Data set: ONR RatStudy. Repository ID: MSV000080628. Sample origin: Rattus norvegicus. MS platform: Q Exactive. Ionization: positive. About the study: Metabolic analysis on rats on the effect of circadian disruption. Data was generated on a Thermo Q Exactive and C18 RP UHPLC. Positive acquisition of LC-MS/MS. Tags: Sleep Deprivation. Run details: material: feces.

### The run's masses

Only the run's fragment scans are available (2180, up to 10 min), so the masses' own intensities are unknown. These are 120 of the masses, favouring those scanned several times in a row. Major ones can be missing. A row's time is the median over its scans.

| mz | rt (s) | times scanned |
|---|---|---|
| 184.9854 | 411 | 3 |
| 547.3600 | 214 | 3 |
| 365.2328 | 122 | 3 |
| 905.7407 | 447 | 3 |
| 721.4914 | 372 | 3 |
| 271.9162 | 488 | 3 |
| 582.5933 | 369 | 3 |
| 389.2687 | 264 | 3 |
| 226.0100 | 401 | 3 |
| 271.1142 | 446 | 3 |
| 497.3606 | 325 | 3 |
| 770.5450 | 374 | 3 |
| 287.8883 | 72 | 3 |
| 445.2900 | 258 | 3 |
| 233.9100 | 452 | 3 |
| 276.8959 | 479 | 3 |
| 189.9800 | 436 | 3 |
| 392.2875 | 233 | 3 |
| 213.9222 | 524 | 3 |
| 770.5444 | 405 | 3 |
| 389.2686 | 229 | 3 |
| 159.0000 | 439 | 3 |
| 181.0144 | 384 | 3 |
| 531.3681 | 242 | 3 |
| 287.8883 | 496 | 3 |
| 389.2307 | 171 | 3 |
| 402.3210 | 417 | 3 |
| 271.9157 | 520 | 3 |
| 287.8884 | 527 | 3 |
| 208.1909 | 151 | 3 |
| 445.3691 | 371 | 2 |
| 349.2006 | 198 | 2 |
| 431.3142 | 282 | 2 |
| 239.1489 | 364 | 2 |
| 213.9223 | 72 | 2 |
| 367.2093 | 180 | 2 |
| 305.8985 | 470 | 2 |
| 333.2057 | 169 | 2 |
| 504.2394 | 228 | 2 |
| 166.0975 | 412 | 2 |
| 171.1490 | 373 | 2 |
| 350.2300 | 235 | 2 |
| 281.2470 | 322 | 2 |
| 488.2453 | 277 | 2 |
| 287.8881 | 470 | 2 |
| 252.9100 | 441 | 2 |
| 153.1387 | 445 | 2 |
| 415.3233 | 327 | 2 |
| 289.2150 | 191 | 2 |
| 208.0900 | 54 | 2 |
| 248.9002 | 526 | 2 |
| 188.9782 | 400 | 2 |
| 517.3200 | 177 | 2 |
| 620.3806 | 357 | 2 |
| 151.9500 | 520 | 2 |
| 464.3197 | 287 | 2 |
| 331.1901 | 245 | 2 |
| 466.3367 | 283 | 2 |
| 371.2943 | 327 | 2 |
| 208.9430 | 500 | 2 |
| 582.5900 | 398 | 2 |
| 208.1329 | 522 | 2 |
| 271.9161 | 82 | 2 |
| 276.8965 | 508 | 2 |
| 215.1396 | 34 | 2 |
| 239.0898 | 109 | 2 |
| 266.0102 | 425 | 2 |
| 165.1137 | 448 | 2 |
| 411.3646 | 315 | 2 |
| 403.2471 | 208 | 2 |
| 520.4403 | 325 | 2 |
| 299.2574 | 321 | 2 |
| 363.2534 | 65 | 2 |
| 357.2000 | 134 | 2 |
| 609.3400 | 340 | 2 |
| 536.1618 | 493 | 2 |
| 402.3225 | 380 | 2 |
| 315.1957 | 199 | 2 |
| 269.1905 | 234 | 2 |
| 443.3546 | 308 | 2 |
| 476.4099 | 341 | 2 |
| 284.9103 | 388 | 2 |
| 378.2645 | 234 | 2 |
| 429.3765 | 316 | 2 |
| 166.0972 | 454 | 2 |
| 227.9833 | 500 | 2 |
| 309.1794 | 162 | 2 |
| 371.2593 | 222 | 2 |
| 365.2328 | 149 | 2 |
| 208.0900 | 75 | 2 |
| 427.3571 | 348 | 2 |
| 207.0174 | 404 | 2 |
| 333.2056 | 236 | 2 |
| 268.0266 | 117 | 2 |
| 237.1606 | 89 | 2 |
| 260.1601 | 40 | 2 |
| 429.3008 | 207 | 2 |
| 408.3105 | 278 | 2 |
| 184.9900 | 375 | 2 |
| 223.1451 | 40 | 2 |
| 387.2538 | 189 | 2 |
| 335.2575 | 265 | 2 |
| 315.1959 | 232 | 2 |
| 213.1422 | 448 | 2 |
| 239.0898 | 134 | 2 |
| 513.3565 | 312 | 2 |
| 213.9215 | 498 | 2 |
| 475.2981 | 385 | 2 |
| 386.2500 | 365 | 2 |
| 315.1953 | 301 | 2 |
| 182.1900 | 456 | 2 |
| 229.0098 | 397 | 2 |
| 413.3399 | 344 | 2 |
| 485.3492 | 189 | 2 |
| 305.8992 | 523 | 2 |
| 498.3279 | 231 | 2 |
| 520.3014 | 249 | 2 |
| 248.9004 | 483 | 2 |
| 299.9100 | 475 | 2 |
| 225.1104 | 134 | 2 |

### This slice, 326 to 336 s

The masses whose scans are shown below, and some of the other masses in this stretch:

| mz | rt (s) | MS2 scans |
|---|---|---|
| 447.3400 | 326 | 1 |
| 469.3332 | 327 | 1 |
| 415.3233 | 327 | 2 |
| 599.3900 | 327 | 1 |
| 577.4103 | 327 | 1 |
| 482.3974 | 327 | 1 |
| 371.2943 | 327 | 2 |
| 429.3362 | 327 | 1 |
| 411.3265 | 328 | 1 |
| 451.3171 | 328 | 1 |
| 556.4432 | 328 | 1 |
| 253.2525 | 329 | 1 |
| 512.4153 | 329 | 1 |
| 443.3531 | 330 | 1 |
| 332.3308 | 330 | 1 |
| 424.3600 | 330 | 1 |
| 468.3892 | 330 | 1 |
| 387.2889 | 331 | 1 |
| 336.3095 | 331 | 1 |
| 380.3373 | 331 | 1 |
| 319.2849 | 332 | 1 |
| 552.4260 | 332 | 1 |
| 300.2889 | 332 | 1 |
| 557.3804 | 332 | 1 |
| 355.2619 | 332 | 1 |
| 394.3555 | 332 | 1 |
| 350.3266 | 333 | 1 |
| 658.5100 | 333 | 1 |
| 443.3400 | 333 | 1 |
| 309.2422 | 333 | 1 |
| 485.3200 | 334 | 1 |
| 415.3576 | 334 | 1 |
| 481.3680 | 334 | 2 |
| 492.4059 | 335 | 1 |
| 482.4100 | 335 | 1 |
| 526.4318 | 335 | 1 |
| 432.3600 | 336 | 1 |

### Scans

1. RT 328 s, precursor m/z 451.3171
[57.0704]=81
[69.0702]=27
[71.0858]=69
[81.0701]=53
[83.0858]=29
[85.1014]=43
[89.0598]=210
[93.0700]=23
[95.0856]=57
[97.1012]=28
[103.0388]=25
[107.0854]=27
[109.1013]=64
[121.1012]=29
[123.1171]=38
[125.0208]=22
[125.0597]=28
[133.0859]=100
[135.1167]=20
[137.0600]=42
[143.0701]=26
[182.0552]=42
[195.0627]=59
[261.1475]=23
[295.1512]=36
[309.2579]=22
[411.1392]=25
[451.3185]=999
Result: Tentative composition C30H43O3+. A better scan would help confirm this.
Annotated peaks: m/z 57.0704 C4H9+; m/z 69.0702 C5H9+; m/z 71.0858 C5H11+; m/z 81.0701 C6H9+; m/z 83.0858 C6H11+; m/z 85.1014 C6H13+; m/z 93.0700 C7H9+; m/z 95.0856 C7H11+; m/z 97.1012 C7H13+; m/z 103.0388 C4H7O3+; m/z 107.0854 C8H11+; m/z 109.1013 C8H13+; m/z 121.1012 C9H13+; m/z 123.1171 C9H15+; m/z 125.0597 C7H9O2+; m/z 135.1167 C10H15+; m/z 137.0600 C8H9O2+; m/z 143.0701 C7H11O3+; m/z 261.1475 C16H21O3+; m/z 309.2579 C23H33+; m/z 451.3185 precursor

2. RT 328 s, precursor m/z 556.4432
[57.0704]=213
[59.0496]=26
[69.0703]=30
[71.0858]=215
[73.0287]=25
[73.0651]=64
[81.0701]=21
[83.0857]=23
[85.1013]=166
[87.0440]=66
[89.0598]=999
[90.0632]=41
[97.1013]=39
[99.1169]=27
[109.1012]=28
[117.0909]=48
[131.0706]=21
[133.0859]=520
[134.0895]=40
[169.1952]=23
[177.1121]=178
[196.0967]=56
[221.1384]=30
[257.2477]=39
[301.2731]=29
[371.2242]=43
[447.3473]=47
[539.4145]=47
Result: [M+NH4]+ of C28H58O9; probably Octaethylene glycol monododecyl ether, CCCCCCCCCCCCOCCOCCOCCOCCOCCOCCOCCOCCO or a near isomer.
Annotated peaks: m/z 57.0704 C4H9+; m/z 71.0858 C5H11+; m/z 73.0651 C4H9O+; m/z 85.1013 C6H13+; m/z 87.0440 C4H7O2+; m/z 89.0598 C4H9O2+; m/z 117.0909 C6H13O2+; m/z 133.0859 C6H13O3+; m/z 177.1121 C8H17O4+; m/z 196.0967 C10H14NO3+; m/z 539.4145 C28H59O9+ (NH3 lost)

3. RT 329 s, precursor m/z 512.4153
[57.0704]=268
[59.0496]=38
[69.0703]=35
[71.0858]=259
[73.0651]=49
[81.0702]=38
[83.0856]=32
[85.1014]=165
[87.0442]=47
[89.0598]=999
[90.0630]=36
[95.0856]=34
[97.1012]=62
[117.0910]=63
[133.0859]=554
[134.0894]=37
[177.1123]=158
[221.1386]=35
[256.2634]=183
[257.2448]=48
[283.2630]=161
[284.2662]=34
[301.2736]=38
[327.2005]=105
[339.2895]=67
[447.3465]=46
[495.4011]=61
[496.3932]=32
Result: [M+NH4]+ of C26H54O8; a weak lead is Dodecylheptaglycol, CCCCCCCCCCCCOCCOCCOCCOCCOCCOCCOCCO or something close to it.
Annotated peaks: m/z 57.0704 C4H9+; m/z 71.0858 C5H11+; m/z 73.0651 C4H9O+; m/z 85.1014 C6H13+; m/z 87.0442 C4H7O2+; m/z 89.0598 C4H9O2+; m/z 97.1012 C7H13+; m/z 117.0910 C6H13O2+; m/z 133.0859 C6H13O3+; m/z 177.1123 C8H17O4+; m/z 256.2634 C16H34NO+; m/z 327.2005 C14H31O8+

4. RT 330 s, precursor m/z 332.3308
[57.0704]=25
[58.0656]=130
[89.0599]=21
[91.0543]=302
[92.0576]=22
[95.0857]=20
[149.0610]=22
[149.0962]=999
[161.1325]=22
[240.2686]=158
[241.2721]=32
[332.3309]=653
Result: [M]+ of C23H42N; probably Benzyl-dimethyl-tetradecylammonium, CCCCCCCCCCCCCC[N+](C)(C)Cc1ccccc1 or a near isomer.

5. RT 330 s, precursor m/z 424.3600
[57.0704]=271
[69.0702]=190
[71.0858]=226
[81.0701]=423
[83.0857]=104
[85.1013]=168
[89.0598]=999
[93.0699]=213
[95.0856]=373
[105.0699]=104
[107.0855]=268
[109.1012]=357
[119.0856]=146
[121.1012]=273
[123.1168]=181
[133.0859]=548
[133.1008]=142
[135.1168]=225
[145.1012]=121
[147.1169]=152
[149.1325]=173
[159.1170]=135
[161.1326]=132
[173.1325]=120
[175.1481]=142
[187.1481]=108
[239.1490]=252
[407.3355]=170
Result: [M+NH4]+ of C22H46O6; probably Laureth-5, CCCCCCCCCCCCOCCOCCOCCOCCOCCO or a near isomer.
Chance of each structure for C22H46O6 [M+NH4]+: Laureth-5, CCCCCCCCCCCCOCCOCCOCCOCCOCCO 0.18; CCCCCCCCCCC(C)OCCOCCOCCOCCOCCO 0.08; CCCCCCCCCC(CC)OCCOCCOCCOCCOCCO 0.05; something else 0.69
Annotated peaks: m/z 57.0704 C4H9+; m/z 69.0702 C5H9+; m/z 71.0858 C5H11+; m/z 81.0701 C6H9+; m/z 83.0857 C6H11+; m/z 85.1013 C6H13+; m/z 93.0699 C7H9+; m/z 95.0856 C7H11+; m/z 105.0699 C8H9+; m/z 107.0855 C8H11+; m/z 109.1012 C8H13+; m/z 119.0856 C9H11+; m/z 121.1012 C9H13+; m/z 123.1168 C9H15+; m/z 133.1008 C10H13+; m/z 135.1168 C10H15+; m/z 145.1012 C11H13+; m/z 147.1169 C11H15+; m/z 149.1325 C11H17+; m/z 159.1170 C12H15+; m/z 161.1326 C12H17+; m/z 173.1325 C13H17+; m/z 175.1481 C13H19+; m/z 187.1481 C14H19+; m/z 239.1490 C10H23O6+; m/z 407.3355 C22H47O6+ (NH3 lost)

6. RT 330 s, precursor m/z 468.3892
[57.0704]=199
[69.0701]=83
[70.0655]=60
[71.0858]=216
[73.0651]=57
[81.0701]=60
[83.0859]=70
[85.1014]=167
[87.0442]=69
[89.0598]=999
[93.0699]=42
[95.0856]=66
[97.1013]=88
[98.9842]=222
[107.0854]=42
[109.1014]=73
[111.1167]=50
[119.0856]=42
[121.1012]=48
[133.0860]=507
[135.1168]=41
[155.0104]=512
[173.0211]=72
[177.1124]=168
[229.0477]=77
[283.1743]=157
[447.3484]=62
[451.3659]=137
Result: C24H54NO7+; most likely C24H50O7 as [M+NH4]+. No structure assigned.
Chance of each structure for C24H50O7 [M+NH4]+: Hexaethylene glycol monododecyl ether, CCCCCCCCCCCCOCCOCCOCCOCCOCCOCCO 0.16; CCCCCCCC(CCCC)OCCOCCOCCOCCOCCOCCO 0.06; CCCCCCCCCCC(C)OCCOCCOCCOCCOCCOCCO (in silico) 0.05; something else 0.73
Annotated peaks: m/z 57.0704 C4H9+; m/z 69.0701 C5H9+; m/z 71.0858 C5H11+; m/z 73.0651 C4H9O+; m/z 81.0701 C6H9+; m/z 83.0859 C6H11+; m/z 85.1014 C6H13+; m/z 87.0442 C4H7O2+; m/z 93.0699 C7H9+; m/z 95.0856 C7H11+; m/z 97.1013 C7H13+; m/z 107.0854 C8H11+; m/z 109.1014 C8H13+; m/z 111.1167 C8H15+; m/z 119.0856 C9H11+; m/z 121.1012 C9H13+; m/z 135.1168 C10H15+; m/z 283.1743 C12H27O7+; m/z 451.3659 C24H51O7+ (NH3 lost)

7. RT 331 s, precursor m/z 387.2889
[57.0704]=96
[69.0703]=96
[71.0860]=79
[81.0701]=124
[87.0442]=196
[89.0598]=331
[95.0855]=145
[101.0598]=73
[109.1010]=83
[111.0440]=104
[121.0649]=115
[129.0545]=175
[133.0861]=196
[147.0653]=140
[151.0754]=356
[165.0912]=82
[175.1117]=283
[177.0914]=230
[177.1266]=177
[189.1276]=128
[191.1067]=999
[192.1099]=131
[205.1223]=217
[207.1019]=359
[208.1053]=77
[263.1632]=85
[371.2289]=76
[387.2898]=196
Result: Tentative composition C25H39O3+.
Chance of each structure for C25H38O3 [M+H]+: Luffariellolide, CC(=CCCC1=CC(=O)OC1O)CCC=C(C)CCC1=C(C)CCCC1(C)C 0.14; CC(C)CC1CC2(CCC3CC2C3(C)C)OC2=C1C(=O)C(C)(C)C(=O)C2(C)C 0.06; C=CC1(CCC=C(C)C)CC(CC(C)C)C2=C(O1)C(C)(C)C(=O)C(C)(C)C2=O 0.06; something else 0.74
Annotated peaks: m/z 57.0704 C4H9+; m/z 69.0703 C5H9+; m/z 71.0860 C5H11+; m/z 81.0701 C6H9+; m/z 87.0442 C4H7O2+; m/z 95.0855 C7H11+; m/z 101.0598 C5H9O2+; m/z 109.1010 C8H13+; m/z 111.0440 C6H7O2+; m/z 121.0649 C8H9O+; m/z 129.0545 C6H9O3+; m/z 151.0754 C9H11O2+; m/z 165.0912 C10H13O2+; m/z 175.1117 C12H15O+; m/z 177.0914 C11H13O2+; m/z 177.1266 C12H17O+; m/z 189.1276 C13H17O+; m/z 191.1067 C12H15O2+; m/z 205.1223 C13H17O2+; m/z 207.1019 C12H15O3+; m/z 263.1632 C16H23O3+; m/z 387.2898 precursor

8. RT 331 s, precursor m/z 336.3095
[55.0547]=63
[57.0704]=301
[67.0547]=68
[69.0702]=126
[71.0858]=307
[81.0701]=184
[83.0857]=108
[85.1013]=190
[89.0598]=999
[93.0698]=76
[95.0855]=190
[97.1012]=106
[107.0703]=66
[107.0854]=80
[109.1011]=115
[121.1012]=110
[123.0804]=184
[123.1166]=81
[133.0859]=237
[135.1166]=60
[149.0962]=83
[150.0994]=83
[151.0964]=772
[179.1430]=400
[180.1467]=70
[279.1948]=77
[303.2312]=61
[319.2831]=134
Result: [M+NH4]+ of C18H38O4; probably Triethylene Glycol Monododecyl Ether, CCCCCCCCCCCCOCCOCCOCCO or a near isomer.
Annotated peaks: m/z 55.0547 C4H7+; m/z 57.0704 C4H9+; m/z 67.0547 C5H7+; m/z 69.0702 C5H9+; m/z 71.0858 C5H11+; m/z 81.0701 C6H9+; m/z 83.0857 C6H11+; m/z 85.1013 C6H13+; m/z 93.0698 C7H9+; m/z 95.0855 C7H11+; m/z 97.1012 C7H13+; m/z 107.0703 C4H11O3+; m/z 107.0854 C8H11+; m/z 109.1011 C8H13+; m/z 121.1012 C9H13+; m/z 123.0804 C8H11O+; m/z 123.1166 C9H15+; m/z 135.1166 C10H15+; m/z 151.0964 C6H15O4+; m/z 179.1430 C12H19O+; m/z 319.2831 C18H39O4+ (NH3 lost)

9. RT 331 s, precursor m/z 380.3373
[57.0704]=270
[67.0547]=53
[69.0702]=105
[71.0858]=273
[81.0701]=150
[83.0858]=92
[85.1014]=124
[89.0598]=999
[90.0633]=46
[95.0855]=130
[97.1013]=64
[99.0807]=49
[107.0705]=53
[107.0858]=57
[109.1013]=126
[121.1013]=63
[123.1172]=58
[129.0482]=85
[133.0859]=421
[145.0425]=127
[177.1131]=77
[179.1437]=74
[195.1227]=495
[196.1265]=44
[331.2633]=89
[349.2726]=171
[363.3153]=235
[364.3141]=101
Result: [M+NH4]+ of C20H42O5; probably 3,6,9,12-Tetraoxatetracosan-1-ol, CCCCCCCCCCCCOCCOCCOCCOCCO or a near isomer. A better scan would help confirm this.
Annotated peaks: m/z 57.0704 C4H9+; m/z 67.0547 C5H7+; m/z 69.0702 C5H9+; m/z 71.0858 C5H11+; m/z 81.0701 C6H9+; m/z 83.0858 C6H11+; m/z 85.1014 C6H13+; m/z 95.0855 C7H11+; m/z 97.1013 C7H13+; m/z 99.0807 C6H11O+; m/z 107.0705 C4H11O3+; m/z 107.0858 C8H11+; m/z 109.1013 C8H13+; m/z 121.1013 C9H13+; m/z 123.1172 C9H15+; m/z 179.1437 C12H19O+; m/z 195.1227 C8H19O5+

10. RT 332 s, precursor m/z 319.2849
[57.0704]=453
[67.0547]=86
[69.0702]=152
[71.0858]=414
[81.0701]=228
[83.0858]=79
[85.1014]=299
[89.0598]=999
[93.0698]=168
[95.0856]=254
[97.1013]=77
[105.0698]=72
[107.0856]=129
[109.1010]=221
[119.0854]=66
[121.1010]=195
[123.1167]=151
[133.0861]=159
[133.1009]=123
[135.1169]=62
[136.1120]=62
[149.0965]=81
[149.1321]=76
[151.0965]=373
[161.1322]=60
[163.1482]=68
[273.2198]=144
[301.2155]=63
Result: Comes out with scan 8, and the two masses fit one molecule, C18H38O4, as [M+NH4]+ there and [M+H]+ here. [M+H]+ of C18H38O4; probably Triethylene Glycol Monododecyl Ether, CCCCCCCCCCCCOCCOCCOCCO or a near isomer. Class: Organooxygen compounds.
Annotated peaks: m/z 57.0704 C4H9+; m/z 67.0547 C5H7+; m/z 69.0702 C5H9+; m/z 71.0858 C5H11+; m/z 81.0701 C6H9+; m/z 83.0858 C6H11+; m/z 85.1014 C6H13+; m/z 93.0698 C7H9+; m/z 95.0856 C7H11+; m/z 97.1013 C7H13+; m/z 105.0698 C8H9+; m/z 107.0856 C8H11+; m/z 109.1010 C8H13+; m/z 119.0854 C9H11+; m/z 121.1010 C9H13+; m/z 123.1167 C9H15+; m/z 133.1009 C10H13+; m/z 135.1169 C10H15+; m/z 149.1321 C11H17+; m/z 151.0965 C6H15O4+; m/z 161.1322 C12H17+; m/z 163.1482 C12H19+

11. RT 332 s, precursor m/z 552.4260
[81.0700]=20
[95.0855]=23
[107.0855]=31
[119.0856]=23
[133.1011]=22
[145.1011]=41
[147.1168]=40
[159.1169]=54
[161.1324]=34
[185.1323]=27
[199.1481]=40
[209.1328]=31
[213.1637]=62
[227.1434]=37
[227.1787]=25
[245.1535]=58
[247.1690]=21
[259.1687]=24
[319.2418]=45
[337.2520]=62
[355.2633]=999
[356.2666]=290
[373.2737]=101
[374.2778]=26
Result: Composition C32H58NO6+; not identified further. Some main peaks are unassigned, so the spectrum may be mixed.

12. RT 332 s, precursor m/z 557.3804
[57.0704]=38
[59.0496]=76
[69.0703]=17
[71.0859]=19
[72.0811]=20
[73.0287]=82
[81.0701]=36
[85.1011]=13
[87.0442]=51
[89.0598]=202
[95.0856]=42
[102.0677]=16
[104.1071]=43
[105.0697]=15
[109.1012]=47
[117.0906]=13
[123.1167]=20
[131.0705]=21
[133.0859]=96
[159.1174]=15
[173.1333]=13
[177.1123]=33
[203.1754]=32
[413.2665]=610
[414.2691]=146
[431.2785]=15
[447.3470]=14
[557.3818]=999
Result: C32H54NaO6+; most likely C32H54O6 as [M+Na]+. No structure assigned. A better scan would help confirm this.
Chance of each structure for C32H54O6 [M+Na]+: CCCCCCCC(=O)OC1CCC2(C)C(C1)CC(O)C1C2CC(O)C2(C)C(C(C)CCC(=O)O)CCC12 0.39; CCCCCCOC(=O)CCCC(C)(C)c1cc(O)c(C(C)(C)CCCC(=O)OCCCCCC)cc1O 0.07; something else 0.54
Annotated peaks: m/z 57.0704 C4H9+; m/z 59.0496 C3H7O+; m/z 73.0287 C3H5O2+; m/z 81.0701 C6H9+; m/z 87.0442 C4H7O2+; m/z 95.0856 C7H11+; m/z 109.1012 C8H13+; m/z 413.2665 C24H38NaO4+; m/z 557.3818 precursor

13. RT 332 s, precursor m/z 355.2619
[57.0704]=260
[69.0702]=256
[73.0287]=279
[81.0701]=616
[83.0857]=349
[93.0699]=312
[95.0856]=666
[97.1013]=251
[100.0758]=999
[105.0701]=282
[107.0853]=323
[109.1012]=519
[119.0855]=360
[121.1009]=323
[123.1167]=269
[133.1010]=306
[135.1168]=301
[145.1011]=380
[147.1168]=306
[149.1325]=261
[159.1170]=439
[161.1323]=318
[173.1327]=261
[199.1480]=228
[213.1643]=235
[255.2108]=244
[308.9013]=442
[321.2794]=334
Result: Composition C24H35O2+; not identified further.
Chance of each structure for C24H38O4 [M+H-2H2O]+: Apocholic acid, CC(CCC(=O)O)C1CCC2=C3CCC4CC(O)CCC4(C)C3CC(O)C21C 0.10; something else 0.90
Annotated peaks: m/z 57.0704 C4H9+; m/z 69.0702 C5H9+; m/z 73.0287 C3H5O2+; m/z 81.0701 C6H9+; m/z 83.0857 C6H11+; m/z 93.0699 C7H9+; m/z 95.0856 C7H11+; m/z 97.1013 C7H13+; m/z 105.0701 C8H9+; m/z 107.0853 C8H11+; m/z 109.1012 C8H13+; m/z 119.0855 C9H11+; m/z 121.1009 C9H13+; m/z 123.1167 C9H15+; m/z 133.1010 C10H13+; m/z 135.1168 C10H15+; m/z 145.1011 C11H13+; m/z 147.1168 C11H15+; m/z 149.1325 C11H17+; m/z 159.1170 C12H15+; m/z 161.1323 C12H17+; m/z 173.1327 C13H17+; m/z 199.1480 C15H19+; m/z 213.1643 C16H21+; m/z 255.2108 C19H27+

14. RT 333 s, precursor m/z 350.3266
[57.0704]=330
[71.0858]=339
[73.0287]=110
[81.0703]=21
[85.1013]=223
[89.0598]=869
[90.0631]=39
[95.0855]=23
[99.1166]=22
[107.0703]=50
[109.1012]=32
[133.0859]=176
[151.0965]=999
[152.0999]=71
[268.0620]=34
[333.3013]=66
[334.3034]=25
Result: [M+NH4]+ of C19H40O4; a weak lead is 2-[2-(2-tridecoxyethoxy)ethoxy]ethanol, CCCCCCCCCCCCCOCCOCCOCCO or something close to it.
Annotated peaks: m/z 57.0704 C4H9+; m/z 71.0858 C5H11+; m/z 73.0287 C3H5O2+; m/z 85.1013 C6H13+; m/z 107.0703 C4H11O3+; m/z 151.0965 C6H15O4+; m/z 333.3013 C19H41O4+ (NH3 lost)

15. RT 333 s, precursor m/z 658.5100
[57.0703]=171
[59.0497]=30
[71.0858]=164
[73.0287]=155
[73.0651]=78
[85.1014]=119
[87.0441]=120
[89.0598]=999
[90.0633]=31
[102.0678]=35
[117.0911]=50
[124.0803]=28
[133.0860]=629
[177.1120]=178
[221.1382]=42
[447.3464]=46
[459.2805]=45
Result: [M+NH4]+ of C33H68O11; a weak lead is C13-Alcohol-10-ethoxylate, CCCCCCCCCCCCCOCCOCCOCCOCCOCCOCCOCCOCCOCCOCCO or something close to it.
Chance of each structure for C33H68O11 [M+NH4]+: C13-Alcohol-10-ethoxylate, CCCCCCCCCCCCCOCCOCCOCCOCCOCCOCCOCCOCCOCCOCCO 0.38; CC(C)CCCCCCCCCCOCCOCCOCCOCCOCCOCCOCCOCCOCCOCCO 0.04; something else 0.58
Annotated peaks: m/z 57.0703 C4H9+; m/z 71.0858 C5H11+; m/z 73.0287 C3H5O2+; m/z 73.0651 C4H9O+; m/z 85.1014 C6H13+; m/z 87.0441 C4H7O2+; m/z 89.0598 C4H9O2+; m/z 117.0911 C6H13O2+; m/z 133.0860 C6H13O3+; m/z 177.1120 C8H17O4+; m/z 221.1382 C10H21O5+; m/z 459.2805 C20H43O11+

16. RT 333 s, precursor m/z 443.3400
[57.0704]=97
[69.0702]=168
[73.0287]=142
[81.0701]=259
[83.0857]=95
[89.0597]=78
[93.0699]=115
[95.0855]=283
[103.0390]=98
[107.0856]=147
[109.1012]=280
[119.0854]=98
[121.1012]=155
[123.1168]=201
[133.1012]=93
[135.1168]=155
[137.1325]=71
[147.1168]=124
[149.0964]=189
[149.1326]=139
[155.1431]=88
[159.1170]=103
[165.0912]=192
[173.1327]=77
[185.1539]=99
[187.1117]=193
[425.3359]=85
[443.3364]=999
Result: Low-mass fragments fit 173.1327 C13H17+, 159.1170 C12H15+, 149.1326 C11H17+, 147.1168 C11H15+, 137.1325 C10H17+, 135.1168 C10H15+, 133.1012 C10H13+, 123.1168 C9H15+, 121.1012 C9H13+, 119.0854 C9H11+, 109.1012 C8H13+, 107.0856 C8H11+, 103.0390 C4H7O3+, 95.0855 C7H11+, 93.0699 C7H9+, 89.0597 C4H9O2+, 83.0857 C6H11+, 81.0701 C6H9+, 73.0287 C3H5O2+, 69.0702 C5H9+, 57.0704 C4H9+. Ranked ion formulas (unconfirmed): C25H47O6+, score 0.29.

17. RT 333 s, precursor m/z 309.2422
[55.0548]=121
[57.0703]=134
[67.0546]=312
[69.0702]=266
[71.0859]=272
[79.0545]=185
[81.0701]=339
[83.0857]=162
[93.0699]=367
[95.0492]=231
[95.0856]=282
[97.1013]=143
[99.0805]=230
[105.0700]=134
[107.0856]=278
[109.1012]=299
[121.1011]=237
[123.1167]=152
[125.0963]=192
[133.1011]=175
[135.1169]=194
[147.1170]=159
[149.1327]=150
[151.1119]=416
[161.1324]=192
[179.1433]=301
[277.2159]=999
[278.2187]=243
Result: Likely the lipid FA 18:3;O methyl ester (C19H32O3, [M+H]+).
Annotated peaks: m/z 55.0548 C4H7+; m/z 57.0703 C4H9+; m/z 67.0546 C5H7+; m/z 69.0702 C5H9+; m/z 71.0859 C5H11+; m/z 79.0545 C6H7+; m/z 81.0701 C6H9+; m/z 83.0857 C6H11+; m/z 93.0699 C7H9+; m/z 95.0492 C6H7O+; m/z 95.0856 C7H11+; m/z 97.1013 C7H13+; m/z 99.0805 C6H11O+; m/z 105.0700 C8H9+; m/z 107.0856 C8H11+; m/z 109.1012 C8H13+; m/z 121.1011 C9H13+; m/z 123.1167 C9H15+; m/z 125.0963 C8H13O+; m/z 133.1011 C10H13+; m/z 135.1169 C10H15+; m/z 147.1170 C11H15+; m/z 149.1327 C11H17+; m/z 151.1119 C10H15O+; m/z 161.1324 C12H17+; m/z 179.1433 C12H19O+; m/z 277.2159 C18H29O2+ (CH4O lost)

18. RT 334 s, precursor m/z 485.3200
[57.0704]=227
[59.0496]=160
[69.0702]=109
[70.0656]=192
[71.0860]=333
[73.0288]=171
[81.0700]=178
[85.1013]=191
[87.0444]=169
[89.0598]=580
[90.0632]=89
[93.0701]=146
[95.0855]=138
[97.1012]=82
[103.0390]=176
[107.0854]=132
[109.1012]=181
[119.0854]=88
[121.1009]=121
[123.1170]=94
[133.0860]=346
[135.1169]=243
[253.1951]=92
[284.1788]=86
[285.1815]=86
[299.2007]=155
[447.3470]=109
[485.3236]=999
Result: Low-mass fragments fit 135.1169 C10H15+, 123.1170 C9H15+, 121.1009 C9H13+, 119.0854 C9H11+, 109.1012 C8H13+, 107.0854 C8H11+, 103.0390 C4H7O3+, 97.1012 C7H13+, 95.0855 C7H11+, 93.0701 C7H9+, 89.0598 C4H9O2+, 87.0444 C4H7O2+, 85.1013 C6H13+, 81.0700 C6H9+, 73.0288 C3H5O2+, 71.0860 C5H11+, 70.0656 C4H8N+, 69.0702 C5H9+, 59.0496 C3H7O+, 57.0704 C4H9+.

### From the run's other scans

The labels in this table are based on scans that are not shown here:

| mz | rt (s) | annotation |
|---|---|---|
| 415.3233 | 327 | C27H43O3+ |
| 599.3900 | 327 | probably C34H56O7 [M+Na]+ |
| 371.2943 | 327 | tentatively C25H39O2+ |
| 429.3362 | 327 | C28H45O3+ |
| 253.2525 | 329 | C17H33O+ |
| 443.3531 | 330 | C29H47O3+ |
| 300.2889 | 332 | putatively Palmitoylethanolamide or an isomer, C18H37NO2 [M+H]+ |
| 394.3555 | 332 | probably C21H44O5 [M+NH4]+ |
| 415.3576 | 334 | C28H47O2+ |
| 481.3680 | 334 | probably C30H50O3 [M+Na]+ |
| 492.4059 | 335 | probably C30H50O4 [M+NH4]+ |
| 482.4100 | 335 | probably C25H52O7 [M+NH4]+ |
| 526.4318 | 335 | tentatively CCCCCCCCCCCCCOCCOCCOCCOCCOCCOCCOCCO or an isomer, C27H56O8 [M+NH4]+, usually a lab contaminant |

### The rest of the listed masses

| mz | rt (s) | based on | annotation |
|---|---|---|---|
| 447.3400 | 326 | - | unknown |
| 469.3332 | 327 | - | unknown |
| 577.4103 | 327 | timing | probably [M+H]+ of the molecule that gives 599.3900 (C34H56O7) |
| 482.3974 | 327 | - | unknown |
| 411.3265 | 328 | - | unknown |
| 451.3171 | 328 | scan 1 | tentatively C30H43O3+ |
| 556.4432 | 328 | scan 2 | likely Octaethylene glycol monododecyl ether or an isomer, C28H58O9 [M+NH4]+, usually a lab contaminant |
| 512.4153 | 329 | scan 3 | tentatively Dodecylheptaglycol or an isomer, C26H54O8 [M+NH4]+, usually a lab contaminant |
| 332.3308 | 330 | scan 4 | likely Benzyl-dimethyl-tetradecylammonium or an isomer, C23H42N [M]+, usually a lab contaminant |
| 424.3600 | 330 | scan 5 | likely Laureth-5 or an isomer, C22H46O6 [M+NH4]+, usually a lab contaminant |
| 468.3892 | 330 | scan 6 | probably C24H50O7 [M+NH4]+ |
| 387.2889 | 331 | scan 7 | tentatively C25H39O3+ |
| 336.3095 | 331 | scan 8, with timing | probably [M+NH4]+ of the molecule that gives 319.2849 (likely Triethylene Glycol Monododecyl Ether or an isomer), usually a lab contaminant |
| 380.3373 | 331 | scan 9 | likely 3,6,9,12-Tetraoxatetracosan-1-ol or an isomer, C20H42O5 [M+NH4]+, usually a lab contaminant |
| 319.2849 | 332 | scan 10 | likely Triethylene Glycol Monododecyl Ether or an isomer, C18H38O4 [M+H]+, usually a lab contaminant |
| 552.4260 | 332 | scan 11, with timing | probably [M+NH4]+ of the molecule that gives 557.3804 (C32H54O6) |
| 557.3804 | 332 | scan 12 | probably C32H54O6 [M+Na]+ |
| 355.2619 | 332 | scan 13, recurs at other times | C24H35O2+ (perhaps background, or a peak's tail) |
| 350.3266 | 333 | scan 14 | tentatively 2-[2-(2-tridecoxyethoxy)ethoxy]ethanol or an isomer, C19H40O4 [M+NH4]+, usually a lab contaminant |
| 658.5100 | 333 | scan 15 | tentatively C13-Alcohol-10-ethoxylate or an isomer, C33H68O11 [M+NH4]+, usually a lab contaminant |
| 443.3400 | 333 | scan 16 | unknown |
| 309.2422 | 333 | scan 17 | likely FA 18:3;O methyl ester, C19H32O3 [M+H]+ |
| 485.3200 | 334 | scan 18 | unknown |
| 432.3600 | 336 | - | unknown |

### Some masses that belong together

- At 327 s, 2 masses probably come from one molecule, C34H56O7: 599.3900 [M+Na]+ and 577.4103 [M+H]+.
- At 332 s, 2 masses probably come from one molecule, likely Triethylene Glycol Monododecyl Ether or an isomer (C18H38O4), usually a lab contaminant: 319.2849 [M+H]+ and 336.3095 [M+NH4]+.
- At 332 s, 2 masses probably come from one molecule, C32H54O6: 557.3804 [M+Na]+ and 552.4260 [M+NH4]+.